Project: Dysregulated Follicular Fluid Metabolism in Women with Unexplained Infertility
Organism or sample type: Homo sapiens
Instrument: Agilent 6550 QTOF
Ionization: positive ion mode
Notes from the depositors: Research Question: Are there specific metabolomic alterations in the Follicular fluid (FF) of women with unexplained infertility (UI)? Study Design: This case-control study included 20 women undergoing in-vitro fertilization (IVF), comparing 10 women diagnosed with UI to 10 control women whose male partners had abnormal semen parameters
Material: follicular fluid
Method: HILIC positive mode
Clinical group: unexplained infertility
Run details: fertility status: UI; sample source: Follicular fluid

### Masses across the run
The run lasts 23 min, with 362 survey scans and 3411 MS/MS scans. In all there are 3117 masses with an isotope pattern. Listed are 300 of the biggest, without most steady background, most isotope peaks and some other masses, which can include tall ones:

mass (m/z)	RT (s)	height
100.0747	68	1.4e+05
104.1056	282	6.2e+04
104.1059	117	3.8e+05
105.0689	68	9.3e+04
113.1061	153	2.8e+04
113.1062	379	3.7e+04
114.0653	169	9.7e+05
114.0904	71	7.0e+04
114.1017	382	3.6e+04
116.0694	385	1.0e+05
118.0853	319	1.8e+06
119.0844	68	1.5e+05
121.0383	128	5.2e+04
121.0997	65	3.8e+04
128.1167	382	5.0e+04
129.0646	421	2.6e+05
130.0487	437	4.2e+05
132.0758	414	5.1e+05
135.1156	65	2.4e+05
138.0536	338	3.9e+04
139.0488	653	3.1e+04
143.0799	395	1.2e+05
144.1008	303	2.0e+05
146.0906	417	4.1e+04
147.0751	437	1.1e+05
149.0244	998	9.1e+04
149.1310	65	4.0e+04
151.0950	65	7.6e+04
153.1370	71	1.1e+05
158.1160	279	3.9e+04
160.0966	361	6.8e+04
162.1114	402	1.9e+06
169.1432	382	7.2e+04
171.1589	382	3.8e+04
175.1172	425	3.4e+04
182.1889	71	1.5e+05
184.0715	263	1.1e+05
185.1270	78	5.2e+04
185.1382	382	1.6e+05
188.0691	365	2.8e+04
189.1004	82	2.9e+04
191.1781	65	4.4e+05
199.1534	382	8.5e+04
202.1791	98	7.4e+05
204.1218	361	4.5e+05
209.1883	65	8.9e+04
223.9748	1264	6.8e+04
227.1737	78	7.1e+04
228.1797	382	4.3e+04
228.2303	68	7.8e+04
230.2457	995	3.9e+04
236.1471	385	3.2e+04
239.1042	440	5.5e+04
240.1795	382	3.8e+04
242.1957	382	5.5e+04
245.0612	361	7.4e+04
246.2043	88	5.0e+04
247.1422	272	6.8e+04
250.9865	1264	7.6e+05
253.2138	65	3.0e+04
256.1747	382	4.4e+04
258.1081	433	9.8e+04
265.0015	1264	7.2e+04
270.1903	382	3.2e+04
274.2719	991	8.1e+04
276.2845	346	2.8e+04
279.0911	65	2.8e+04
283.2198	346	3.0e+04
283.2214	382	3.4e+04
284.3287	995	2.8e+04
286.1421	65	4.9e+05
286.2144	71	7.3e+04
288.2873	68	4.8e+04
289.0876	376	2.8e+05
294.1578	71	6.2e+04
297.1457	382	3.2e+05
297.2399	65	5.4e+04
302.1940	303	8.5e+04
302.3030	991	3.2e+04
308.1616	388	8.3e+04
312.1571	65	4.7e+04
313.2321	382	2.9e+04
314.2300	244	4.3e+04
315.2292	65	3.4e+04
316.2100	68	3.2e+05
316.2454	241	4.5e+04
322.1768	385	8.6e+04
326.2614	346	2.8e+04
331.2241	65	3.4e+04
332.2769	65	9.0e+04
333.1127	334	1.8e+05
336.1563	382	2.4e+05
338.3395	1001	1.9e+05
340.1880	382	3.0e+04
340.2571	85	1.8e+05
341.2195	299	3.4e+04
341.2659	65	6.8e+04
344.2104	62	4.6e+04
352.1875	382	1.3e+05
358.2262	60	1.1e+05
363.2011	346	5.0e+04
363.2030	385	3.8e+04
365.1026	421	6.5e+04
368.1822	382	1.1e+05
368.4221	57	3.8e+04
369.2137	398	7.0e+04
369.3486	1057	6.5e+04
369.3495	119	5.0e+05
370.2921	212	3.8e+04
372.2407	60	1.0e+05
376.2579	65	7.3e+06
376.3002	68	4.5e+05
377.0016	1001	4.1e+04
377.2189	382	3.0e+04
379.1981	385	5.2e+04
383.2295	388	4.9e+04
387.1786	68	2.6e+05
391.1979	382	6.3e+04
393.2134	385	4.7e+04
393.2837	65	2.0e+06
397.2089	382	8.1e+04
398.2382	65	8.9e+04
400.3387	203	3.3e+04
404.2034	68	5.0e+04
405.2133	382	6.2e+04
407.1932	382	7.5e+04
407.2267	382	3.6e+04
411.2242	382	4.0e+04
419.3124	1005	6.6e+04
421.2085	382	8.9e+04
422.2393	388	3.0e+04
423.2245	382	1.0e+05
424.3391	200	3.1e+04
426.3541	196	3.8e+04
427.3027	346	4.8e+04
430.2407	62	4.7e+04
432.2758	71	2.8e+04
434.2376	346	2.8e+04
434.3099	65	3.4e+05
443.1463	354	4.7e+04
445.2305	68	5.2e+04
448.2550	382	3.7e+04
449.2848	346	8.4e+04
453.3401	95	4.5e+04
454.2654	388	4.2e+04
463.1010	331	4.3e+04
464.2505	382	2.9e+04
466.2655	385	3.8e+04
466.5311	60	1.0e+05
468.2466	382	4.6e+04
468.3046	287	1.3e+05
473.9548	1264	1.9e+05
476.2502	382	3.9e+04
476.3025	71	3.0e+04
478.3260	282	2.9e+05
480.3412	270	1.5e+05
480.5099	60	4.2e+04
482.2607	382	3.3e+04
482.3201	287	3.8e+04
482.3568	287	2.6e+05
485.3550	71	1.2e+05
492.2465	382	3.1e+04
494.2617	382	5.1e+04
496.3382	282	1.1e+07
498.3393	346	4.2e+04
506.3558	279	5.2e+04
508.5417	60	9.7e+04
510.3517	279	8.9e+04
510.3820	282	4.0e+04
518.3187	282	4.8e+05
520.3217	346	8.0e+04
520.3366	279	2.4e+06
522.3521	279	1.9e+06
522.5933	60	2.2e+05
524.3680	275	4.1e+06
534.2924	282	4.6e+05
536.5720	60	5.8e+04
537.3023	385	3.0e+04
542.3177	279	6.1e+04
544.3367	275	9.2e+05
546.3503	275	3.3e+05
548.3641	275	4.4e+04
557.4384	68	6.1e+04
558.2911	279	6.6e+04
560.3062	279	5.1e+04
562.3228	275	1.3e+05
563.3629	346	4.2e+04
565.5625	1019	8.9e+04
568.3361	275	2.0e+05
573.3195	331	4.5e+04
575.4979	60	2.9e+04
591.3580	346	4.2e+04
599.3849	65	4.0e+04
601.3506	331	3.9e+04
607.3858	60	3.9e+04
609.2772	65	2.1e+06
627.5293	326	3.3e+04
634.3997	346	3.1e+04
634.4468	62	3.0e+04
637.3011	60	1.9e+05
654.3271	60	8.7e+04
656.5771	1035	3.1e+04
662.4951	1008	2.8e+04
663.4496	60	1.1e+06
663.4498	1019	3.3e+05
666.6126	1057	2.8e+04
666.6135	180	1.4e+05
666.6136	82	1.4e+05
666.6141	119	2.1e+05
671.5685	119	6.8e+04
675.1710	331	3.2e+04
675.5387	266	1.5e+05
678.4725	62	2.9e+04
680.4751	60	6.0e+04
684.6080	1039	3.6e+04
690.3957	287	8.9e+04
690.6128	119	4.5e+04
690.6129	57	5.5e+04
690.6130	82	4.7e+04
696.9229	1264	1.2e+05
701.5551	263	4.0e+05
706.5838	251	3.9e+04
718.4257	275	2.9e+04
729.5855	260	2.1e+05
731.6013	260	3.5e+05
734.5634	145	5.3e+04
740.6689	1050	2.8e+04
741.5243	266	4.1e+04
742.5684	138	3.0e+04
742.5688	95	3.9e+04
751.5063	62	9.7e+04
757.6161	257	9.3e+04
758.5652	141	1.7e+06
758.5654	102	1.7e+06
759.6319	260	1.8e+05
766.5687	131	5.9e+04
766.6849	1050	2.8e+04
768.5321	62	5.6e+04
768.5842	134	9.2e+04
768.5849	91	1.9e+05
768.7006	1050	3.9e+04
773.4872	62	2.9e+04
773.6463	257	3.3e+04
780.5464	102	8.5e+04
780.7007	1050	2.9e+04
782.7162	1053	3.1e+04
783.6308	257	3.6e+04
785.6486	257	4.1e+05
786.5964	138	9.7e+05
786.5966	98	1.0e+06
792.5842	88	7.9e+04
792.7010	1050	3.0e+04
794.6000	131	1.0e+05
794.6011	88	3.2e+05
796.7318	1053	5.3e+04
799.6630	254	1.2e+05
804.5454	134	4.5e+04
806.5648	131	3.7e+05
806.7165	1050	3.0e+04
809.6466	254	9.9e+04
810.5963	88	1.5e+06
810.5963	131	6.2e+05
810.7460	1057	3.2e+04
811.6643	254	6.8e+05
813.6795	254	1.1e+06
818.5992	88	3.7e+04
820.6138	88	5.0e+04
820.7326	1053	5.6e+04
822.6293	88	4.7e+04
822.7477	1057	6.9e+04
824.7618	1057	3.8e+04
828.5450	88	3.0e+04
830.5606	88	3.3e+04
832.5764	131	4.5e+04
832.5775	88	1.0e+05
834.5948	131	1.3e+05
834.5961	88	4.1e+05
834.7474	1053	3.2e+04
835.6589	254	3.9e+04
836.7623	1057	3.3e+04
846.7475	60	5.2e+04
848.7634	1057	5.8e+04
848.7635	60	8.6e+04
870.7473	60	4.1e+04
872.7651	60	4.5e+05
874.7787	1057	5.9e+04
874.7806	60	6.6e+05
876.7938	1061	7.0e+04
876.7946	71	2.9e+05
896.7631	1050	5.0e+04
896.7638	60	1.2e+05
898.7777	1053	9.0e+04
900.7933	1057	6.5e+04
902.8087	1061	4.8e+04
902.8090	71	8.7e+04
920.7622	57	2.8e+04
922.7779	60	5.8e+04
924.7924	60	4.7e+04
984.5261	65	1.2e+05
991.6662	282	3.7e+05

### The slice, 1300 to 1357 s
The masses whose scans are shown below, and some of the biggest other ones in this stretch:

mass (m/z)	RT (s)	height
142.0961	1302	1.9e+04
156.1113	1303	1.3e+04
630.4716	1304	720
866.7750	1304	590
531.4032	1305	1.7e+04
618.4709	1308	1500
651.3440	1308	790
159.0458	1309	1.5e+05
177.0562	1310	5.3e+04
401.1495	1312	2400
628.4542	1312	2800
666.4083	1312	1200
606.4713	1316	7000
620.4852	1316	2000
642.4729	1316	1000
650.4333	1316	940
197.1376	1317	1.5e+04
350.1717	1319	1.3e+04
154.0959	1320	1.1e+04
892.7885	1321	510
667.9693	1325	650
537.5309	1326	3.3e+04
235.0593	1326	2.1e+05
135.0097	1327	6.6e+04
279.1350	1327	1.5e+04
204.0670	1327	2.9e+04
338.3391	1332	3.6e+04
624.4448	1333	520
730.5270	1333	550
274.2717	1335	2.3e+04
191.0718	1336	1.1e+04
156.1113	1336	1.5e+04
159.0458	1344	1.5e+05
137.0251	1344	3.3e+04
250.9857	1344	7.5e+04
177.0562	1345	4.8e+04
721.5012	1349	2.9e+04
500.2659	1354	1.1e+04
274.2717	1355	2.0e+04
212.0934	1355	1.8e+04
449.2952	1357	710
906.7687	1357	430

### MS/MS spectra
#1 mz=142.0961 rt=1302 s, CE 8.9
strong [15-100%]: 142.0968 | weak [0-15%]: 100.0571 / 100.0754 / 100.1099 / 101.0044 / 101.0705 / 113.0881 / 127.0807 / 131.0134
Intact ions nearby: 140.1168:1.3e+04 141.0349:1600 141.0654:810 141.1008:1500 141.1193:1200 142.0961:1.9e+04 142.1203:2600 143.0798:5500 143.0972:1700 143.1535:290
The ion is C6H12N3O+. A better scan would help confirm this.

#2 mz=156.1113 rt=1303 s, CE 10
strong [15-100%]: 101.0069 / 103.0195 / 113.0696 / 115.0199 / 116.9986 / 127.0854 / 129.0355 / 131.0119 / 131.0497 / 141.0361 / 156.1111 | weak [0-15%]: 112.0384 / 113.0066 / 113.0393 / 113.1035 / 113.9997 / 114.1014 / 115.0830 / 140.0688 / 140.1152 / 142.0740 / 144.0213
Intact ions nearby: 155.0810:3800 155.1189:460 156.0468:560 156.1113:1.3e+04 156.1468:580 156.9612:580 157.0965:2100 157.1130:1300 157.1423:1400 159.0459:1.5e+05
Fragments with one fitting formula: 127.0854 C6H11N2O+, 114.1014 C5H12N3+, 113.0696 C5H9N2O+.

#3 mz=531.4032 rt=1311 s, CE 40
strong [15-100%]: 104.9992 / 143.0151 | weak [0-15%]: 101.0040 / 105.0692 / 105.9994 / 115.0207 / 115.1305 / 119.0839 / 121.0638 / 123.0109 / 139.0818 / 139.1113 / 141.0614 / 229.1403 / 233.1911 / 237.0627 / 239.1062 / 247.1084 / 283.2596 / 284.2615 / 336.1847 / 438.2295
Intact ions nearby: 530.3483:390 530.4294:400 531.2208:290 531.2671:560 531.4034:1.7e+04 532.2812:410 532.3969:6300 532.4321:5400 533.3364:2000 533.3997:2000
Fragments with one fitting formula: 121.0638 C8H9O+, 119.0839 C9H11+. Candidate ion formulas, none certain: C30H59O5S+ 0.12.

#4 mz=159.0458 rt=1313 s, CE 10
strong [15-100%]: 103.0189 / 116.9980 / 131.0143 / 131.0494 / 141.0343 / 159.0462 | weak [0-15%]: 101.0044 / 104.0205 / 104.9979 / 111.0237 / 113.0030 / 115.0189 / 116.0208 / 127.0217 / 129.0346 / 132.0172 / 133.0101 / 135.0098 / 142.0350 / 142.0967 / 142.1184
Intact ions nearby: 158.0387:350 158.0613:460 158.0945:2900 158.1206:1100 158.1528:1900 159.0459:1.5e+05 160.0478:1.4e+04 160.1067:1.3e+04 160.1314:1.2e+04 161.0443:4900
Mass differences fit H2O to 141.0343, CO to 131.0494, C2H4 to 131.0143, C3H6 to 116.9980.

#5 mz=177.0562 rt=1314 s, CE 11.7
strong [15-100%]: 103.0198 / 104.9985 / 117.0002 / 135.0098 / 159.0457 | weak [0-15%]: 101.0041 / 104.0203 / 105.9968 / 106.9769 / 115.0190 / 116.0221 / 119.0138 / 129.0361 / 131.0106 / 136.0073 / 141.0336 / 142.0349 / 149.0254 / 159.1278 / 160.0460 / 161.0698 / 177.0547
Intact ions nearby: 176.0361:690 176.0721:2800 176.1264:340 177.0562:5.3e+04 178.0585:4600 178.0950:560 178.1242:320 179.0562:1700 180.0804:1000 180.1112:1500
Reads as aluminium adduct ion (AlC5H12NO4+). Confidence 0.73.

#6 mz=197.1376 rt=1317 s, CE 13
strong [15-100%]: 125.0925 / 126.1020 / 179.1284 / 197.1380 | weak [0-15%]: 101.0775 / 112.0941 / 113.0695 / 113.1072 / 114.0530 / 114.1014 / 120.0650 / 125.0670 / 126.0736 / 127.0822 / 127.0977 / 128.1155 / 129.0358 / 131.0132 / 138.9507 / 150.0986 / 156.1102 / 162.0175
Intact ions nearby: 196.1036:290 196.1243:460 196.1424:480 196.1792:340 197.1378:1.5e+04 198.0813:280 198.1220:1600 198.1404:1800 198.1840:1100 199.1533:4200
Fragments with one fitting formula: 114.1014 C5H12N3+, 113.0695 C5H9N2O+.

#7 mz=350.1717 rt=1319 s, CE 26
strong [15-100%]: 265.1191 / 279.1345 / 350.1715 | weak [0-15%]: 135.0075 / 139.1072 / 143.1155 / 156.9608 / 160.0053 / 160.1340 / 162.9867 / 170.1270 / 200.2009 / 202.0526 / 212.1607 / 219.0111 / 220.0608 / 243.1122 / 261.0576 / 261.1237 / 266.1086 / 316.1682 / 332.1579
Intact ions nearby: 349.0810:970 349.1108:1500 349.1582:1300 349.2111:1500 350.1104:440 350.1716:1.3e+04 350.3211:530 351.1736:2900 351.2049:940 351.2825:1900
Fragments with one fitting formula: 170.1270 C8H16N3O+. Candidate ion formulas, none certain: C14H28N3O5S+ 0.10.

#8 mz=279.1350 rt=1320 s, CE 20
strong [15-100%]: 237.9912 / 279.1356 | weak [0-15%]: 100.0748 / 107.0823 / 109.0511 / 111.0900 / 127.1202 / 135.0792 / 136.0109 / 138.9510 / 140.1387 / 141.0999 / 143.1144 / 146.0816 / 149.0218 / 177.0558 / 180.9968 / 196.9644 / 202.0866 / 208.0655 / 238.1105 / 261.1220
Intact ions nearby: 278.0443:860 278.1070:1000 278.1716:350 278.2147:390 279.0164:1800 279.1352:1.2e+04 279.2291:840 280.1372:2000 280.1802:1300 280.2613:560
Fragments with one fitting formula: 135.0792 C9H11O+, 111.0900 C6H11N2+, 100.0748 C5H10NO+.

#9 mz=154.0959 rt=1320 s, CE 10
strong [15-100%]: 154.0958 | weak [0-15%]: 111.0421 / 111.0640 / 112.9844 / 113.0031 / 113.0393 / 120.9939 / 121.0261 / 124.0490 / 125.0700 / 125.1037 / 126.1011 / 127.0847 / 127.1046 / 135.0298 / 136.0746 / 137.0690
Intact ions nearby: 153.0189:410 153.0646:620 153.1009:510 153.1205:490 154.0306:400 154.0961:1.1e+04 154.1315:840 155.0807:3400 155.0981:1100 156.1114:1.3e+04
Mass differences fit NH3 to 137.0690, HCN to 127.0847, CO to 126.1011. Fragments with one fitting formula: 137.0690 C7H9N2O+, 126.1011 C6H12N3+, 125.0700 C6H9N2O+, 124.0490 C5H6N3O+.

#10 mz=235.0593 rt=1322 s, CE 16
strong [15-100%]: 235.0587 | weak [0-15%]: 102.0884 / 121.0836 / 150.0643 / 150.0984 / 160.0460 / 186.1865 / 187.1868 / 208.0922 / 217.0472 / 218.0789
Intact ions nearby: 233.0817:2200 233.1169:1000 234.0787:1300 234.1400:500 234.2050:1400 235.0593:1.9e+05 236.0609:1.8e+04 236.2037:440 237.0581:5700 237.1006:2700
Mass differences fit H2O to 217.0472.

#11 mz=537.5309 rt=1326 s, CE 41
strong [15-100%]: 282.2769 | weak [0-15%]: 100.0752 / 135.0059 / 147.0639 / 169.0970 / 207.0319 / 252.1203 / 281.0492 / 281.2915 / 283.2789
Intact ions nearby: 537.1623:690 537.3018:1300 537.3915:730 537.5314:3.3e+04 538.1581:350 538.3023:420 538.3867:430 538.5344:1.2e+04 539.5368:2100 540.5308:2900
[M+H]+ of C34H68N2O2; a weak lead is N-[2-(hexadecanoylamino)ethyl]hexadecanamide, CCCCCCCCCCCCCCCC(=O)NCCNC(=O)CCCCCCCCCCCCCCC or something close to it. Confidence 0.66.
Peaks:
m/z 281.2915 C18H37N2+
m/z 282.2769 C18H36NO+

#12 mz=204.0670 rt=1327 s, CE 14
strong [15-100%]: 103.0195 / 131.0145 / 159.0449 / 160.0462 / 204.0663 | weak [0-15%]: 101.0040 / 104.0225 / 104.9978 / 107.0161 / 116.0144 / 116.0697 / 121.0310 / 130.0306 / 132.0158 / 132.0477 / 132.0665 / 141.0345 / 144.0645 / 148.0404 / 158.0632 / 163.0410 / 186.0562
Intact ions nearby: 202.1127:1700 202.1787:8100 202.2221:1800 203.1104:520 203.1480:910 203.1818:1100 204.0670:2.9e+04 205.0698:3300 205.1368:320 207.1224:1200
Mass differences fit CH3NO to 159.0449. Fragments with one fitting formula: 116.0697 C5H10NO2+.

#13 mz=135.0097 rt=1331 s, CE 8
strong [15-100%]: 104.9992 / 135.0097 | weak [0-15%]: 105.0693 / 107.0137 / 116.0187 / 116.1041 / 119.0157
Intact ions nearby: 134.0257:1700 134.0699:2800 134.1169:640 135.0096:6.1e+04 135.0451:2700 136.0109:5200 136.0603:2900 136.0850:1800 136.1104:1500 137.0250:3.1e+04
Mass differences fit CO to 107.0137, CH2O to 104.9992. Candidate ion formulas, none certain: C4H7O3S+ 0.19.

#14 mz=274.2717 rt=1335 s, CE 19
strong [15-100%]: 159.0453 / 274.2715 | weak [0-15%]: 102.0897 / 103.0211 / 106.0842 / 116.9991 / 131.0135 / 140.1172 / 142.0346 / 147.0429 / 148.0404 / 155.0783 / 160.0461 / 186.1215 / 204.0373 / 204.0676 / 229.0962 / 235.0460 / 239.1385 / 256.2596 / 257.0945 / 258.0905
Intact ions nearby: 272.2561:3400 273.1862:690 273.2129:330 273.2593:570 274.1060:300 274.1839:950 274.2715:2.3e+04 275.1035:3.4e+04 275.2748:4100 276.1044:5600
Ion C16H36NO2+, likely [M+H]+ of C16H35NO2; structure open.

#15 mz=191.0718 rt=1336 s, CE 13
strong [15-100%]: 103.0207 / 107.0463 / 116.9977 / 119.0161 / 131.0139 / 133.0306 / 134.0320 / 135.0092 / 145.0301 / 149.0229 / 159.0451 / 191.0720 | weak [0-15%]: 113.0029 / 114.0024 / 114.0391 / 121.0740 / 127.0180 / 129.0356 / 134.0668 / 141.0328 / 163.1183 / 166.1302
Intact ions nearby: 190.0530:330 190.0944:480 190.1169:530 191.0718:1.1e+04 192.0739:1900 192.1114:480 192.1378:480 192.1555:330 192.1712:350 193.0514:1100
Mass differences fit CH4O to 159.0451, C2H6O to 145.0301, C4H8 to 135.0092.

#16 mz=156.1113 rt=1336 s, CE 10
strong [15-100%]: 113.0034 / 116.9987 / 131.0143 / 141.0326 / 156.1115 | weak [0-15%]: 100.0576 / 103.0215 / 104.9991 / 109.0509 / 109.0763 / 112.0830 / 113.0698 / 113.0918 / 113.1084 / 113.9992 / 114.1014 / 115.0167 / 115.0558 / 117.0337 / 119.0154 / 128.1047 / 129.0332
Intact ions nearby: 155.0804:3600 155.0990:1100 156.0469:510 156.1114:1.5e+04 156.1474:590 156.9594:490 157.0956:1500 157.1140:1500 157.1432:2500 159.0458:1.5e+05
Fragments with one fitting formula: 114.1014 C5H12N3+, 113.0698 C5H9N2O+.

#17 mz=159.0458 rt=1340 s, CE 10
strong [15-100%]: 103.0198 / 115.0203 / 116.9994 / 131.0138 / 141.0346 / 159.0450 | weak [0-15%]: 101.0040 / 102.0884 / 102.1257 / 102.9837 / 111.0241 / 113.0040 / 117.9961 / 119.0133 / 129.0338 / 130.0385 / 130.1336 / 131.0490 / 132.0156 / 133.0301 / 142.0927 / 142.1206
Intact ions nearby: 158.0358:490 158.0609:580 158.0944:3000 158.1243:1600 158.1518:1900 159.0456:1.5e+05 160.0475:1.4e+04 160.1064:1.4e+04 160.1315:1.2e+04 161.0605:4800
Mass differences fit H2O to 141.0346, C2H4 to 131.0138, C3H6 to 116.9994, C2H6O to 113.0040.

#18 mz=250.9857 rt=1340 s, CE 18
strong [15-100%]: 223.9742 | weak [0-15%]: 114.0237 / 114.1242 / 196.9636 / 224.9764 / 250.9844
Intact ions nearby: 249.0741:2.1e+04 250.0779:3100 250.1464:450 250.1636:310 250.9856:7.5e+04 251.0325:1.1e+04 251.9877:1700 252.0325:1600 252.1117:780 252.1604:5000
Reads as inorganic or metal-containing ion. A better scan would help confirm this. Confidence 0.78.

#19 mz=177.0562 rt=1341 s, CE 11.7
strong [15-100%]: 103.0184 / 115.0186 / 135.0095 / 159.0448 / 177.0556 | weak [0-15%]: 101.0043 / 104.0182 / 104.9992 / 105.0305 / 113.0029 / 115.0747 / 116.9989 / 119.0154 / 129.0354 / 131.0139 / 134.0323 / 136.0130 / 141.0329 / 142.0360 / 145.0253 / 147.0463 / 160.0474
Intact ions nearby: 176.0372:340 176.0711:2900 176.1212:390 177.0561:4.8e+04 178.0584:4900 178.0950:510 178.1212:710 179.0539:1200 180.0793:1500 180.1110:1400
Reads as aluminium adduct ion (AlC5H12NO4+). Confidence 0.73.

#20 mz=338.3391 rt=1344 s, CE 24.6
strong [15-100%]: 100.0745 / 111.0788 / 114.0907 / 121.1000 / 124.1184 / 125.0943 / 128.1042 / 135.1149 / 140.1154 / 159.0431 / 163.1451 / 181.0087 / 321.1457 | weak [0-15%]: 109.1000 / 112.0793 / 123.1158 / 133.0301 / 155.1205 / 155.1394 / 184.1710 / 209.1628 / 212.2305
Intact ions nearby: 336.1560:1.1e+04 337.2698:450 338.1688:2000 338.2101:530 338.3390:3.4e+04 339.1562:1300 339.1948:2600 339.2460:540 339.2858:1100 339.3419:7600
The ion is C22H44NO+.

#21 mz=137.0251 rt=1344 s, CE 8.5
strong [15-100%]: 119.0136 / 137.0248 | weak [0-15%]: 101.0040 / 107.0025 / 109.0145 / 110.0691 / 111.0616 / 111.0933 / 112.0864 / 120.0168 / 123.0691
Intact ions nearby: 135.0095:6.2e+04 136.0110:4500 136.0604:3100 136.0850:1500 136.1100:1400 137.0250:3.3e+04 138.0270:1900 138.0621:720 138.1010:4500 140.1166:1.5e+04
Mass differences fit H2O to 119.0136, 2 H2O to 101.0040.

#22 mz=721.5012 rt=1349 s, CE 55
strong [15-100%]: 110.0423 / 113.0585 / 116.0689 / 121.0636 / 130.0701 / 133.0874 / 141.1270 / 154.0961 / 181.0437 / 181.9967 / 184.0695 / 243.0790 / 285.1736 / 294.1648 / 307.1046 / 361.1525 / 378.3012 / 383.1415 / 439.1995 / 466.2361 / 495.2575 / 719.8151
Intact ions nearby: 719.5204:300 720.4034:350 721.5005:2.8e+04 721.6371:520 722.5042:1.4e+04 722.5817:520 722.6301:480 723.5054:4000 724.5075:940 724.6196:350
Fragments with one fitting formula: 154.0961 C7H12N3O+, 121.0636 C8H9O+, 116.0689 C5H10NO2+, 113.0585 C6H9O2+.

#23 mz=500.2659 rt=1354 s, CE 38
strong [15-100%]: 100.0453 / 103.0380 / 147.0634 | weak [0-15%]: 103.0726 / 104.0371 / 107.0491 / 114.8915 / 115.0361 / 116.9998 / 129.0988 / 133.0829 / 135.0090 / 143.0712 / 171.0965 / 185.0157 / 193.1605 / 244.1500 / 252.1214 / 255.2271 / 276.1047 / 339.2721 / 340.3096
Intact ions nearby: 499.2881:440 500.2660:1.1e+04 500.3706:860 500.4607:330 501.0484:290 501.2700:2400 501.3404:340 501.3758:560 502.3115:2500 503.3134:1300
Fragments with one fitting formula: 147.0634 C6H11O4+, 103.0380 C4H7O3+.

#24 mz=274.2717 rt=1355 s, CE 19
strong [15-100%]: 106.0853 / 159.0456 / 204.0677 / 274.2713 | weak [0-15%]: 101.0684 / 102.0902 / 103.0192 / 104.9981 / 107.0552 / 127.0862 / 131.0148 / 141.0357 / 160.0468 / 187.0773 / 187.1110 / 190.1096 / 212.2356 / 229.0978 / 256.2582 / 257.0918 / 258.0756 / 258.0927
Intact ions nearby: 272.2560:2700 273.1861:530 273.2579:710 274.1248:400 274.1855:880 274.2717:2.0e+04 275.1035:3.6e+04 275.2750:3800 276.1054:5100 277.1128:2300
Ion C16H36NO2+, likely [M+H]+ of C16H35NO2; structure open.

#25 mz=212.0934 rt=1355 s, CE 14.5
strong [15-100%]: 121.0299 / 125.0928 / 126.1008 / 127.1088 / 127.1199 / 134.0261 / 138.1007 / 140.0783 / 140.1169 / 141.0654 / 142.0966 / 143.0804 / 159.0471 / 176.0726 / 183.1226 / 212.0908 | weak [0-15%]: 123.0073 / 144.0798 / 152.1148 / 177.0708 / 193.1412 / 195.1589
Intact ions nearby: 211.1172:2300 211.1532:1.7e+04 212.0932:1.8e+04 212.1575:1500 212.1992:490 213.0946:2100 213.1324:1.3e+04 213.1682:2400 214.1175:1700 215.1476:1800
Mass differences fit 2 H2O to 176.0726, C3H9NO2 to 121.0299. Fragments with one fitting formula: 138.1007 C7H12N3+, 126.1008 C6H12N3+.

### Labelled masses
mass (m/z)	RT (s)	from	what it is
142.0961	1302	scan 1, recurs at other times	probably C6H12N3O+ (perhaps background, or a peak's tail)
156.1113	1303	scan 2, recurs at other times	unlabelled (perhaps background, or a peak's tail)
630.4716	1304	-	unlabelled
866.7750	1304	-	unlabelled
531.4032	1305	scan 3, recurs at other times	unlabelled (perhaps background, or a peak's tail)
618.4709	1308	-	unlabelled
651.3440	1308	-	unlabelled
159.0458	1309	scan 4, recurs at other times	unlabelled (perhaps background, or a peak's tail)
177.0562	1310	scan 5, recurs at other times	probably an aluminium adduct ion (perhaps background, or a peak's tail)
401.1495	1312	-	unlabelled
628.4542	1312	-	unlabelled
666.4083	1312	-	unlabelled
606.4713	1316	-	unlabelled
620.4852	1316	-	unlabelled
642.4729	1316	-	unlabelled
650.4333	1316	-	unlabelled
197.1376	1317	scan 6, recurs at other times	unlabelled (perhaps background, or a peak's tail)
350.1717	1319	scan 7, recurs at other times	unlabelled (perhaps background, or a peak's tail)
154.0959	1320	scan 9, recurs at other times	unlabelled (perhaps background, or a peak's tail)
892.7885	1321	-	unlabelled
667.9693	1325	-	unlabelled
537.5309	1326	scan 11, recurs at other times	tentatively N-[2-(hexadecanoylamino)ethyl]hexadecanamide or an isomer, C34H68N2O2 [M+H]+, usually a lab contaminant (perhaps background, or a peak's tail)
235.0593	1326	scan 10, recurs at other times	unlabelled (perhaps background, or a peak's tail)
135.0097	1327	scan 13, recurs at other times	unlabelled (perhaps background, or a peak's tail)
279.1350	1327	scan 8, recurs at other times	unlabelled (perhaps background, or a peak's tail)
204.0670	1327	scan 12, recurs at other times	unlabelled (perhaps background, or a peak's tail)
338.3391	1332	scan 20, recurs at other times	probably C22H44NO+ (perhaps background, or a peak's tail)
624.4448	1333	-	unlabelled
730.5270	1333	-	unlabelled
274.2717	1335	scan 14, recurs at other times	probably C16H35NO2 [M+H]+ (perhaps background, or a peak's tail)
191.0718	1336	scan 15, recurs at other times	unlabelled (perhaps background, or a peak's tail)
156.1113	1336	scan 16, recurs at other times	unlabelled (perhaps background, or a peak's tail)
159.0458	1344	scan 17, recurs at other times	unlabelled (perhaps background, or a peak's tail)
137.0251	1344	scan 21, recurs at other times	unlabelled (perhaps background, or a peak's tail)
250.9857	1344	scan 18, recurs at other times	probably an inorganic or metal-containing ion (perhaps background, or a peak's tail)
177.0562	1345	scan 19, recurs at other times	probably an aluminium adduct ion (perhaps background, or a peak's tail)
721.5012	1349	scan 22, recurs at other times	unlabelled (perhaps background, or a peak's tail)
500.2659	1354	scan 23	unlabelled
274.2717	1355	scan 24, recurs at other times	probably C16H35NO2 [M+H]+ (perhaps background, or a peak's tail)
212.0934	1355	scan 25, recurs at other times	unlabelled (perhaps background, or a peak's tail)
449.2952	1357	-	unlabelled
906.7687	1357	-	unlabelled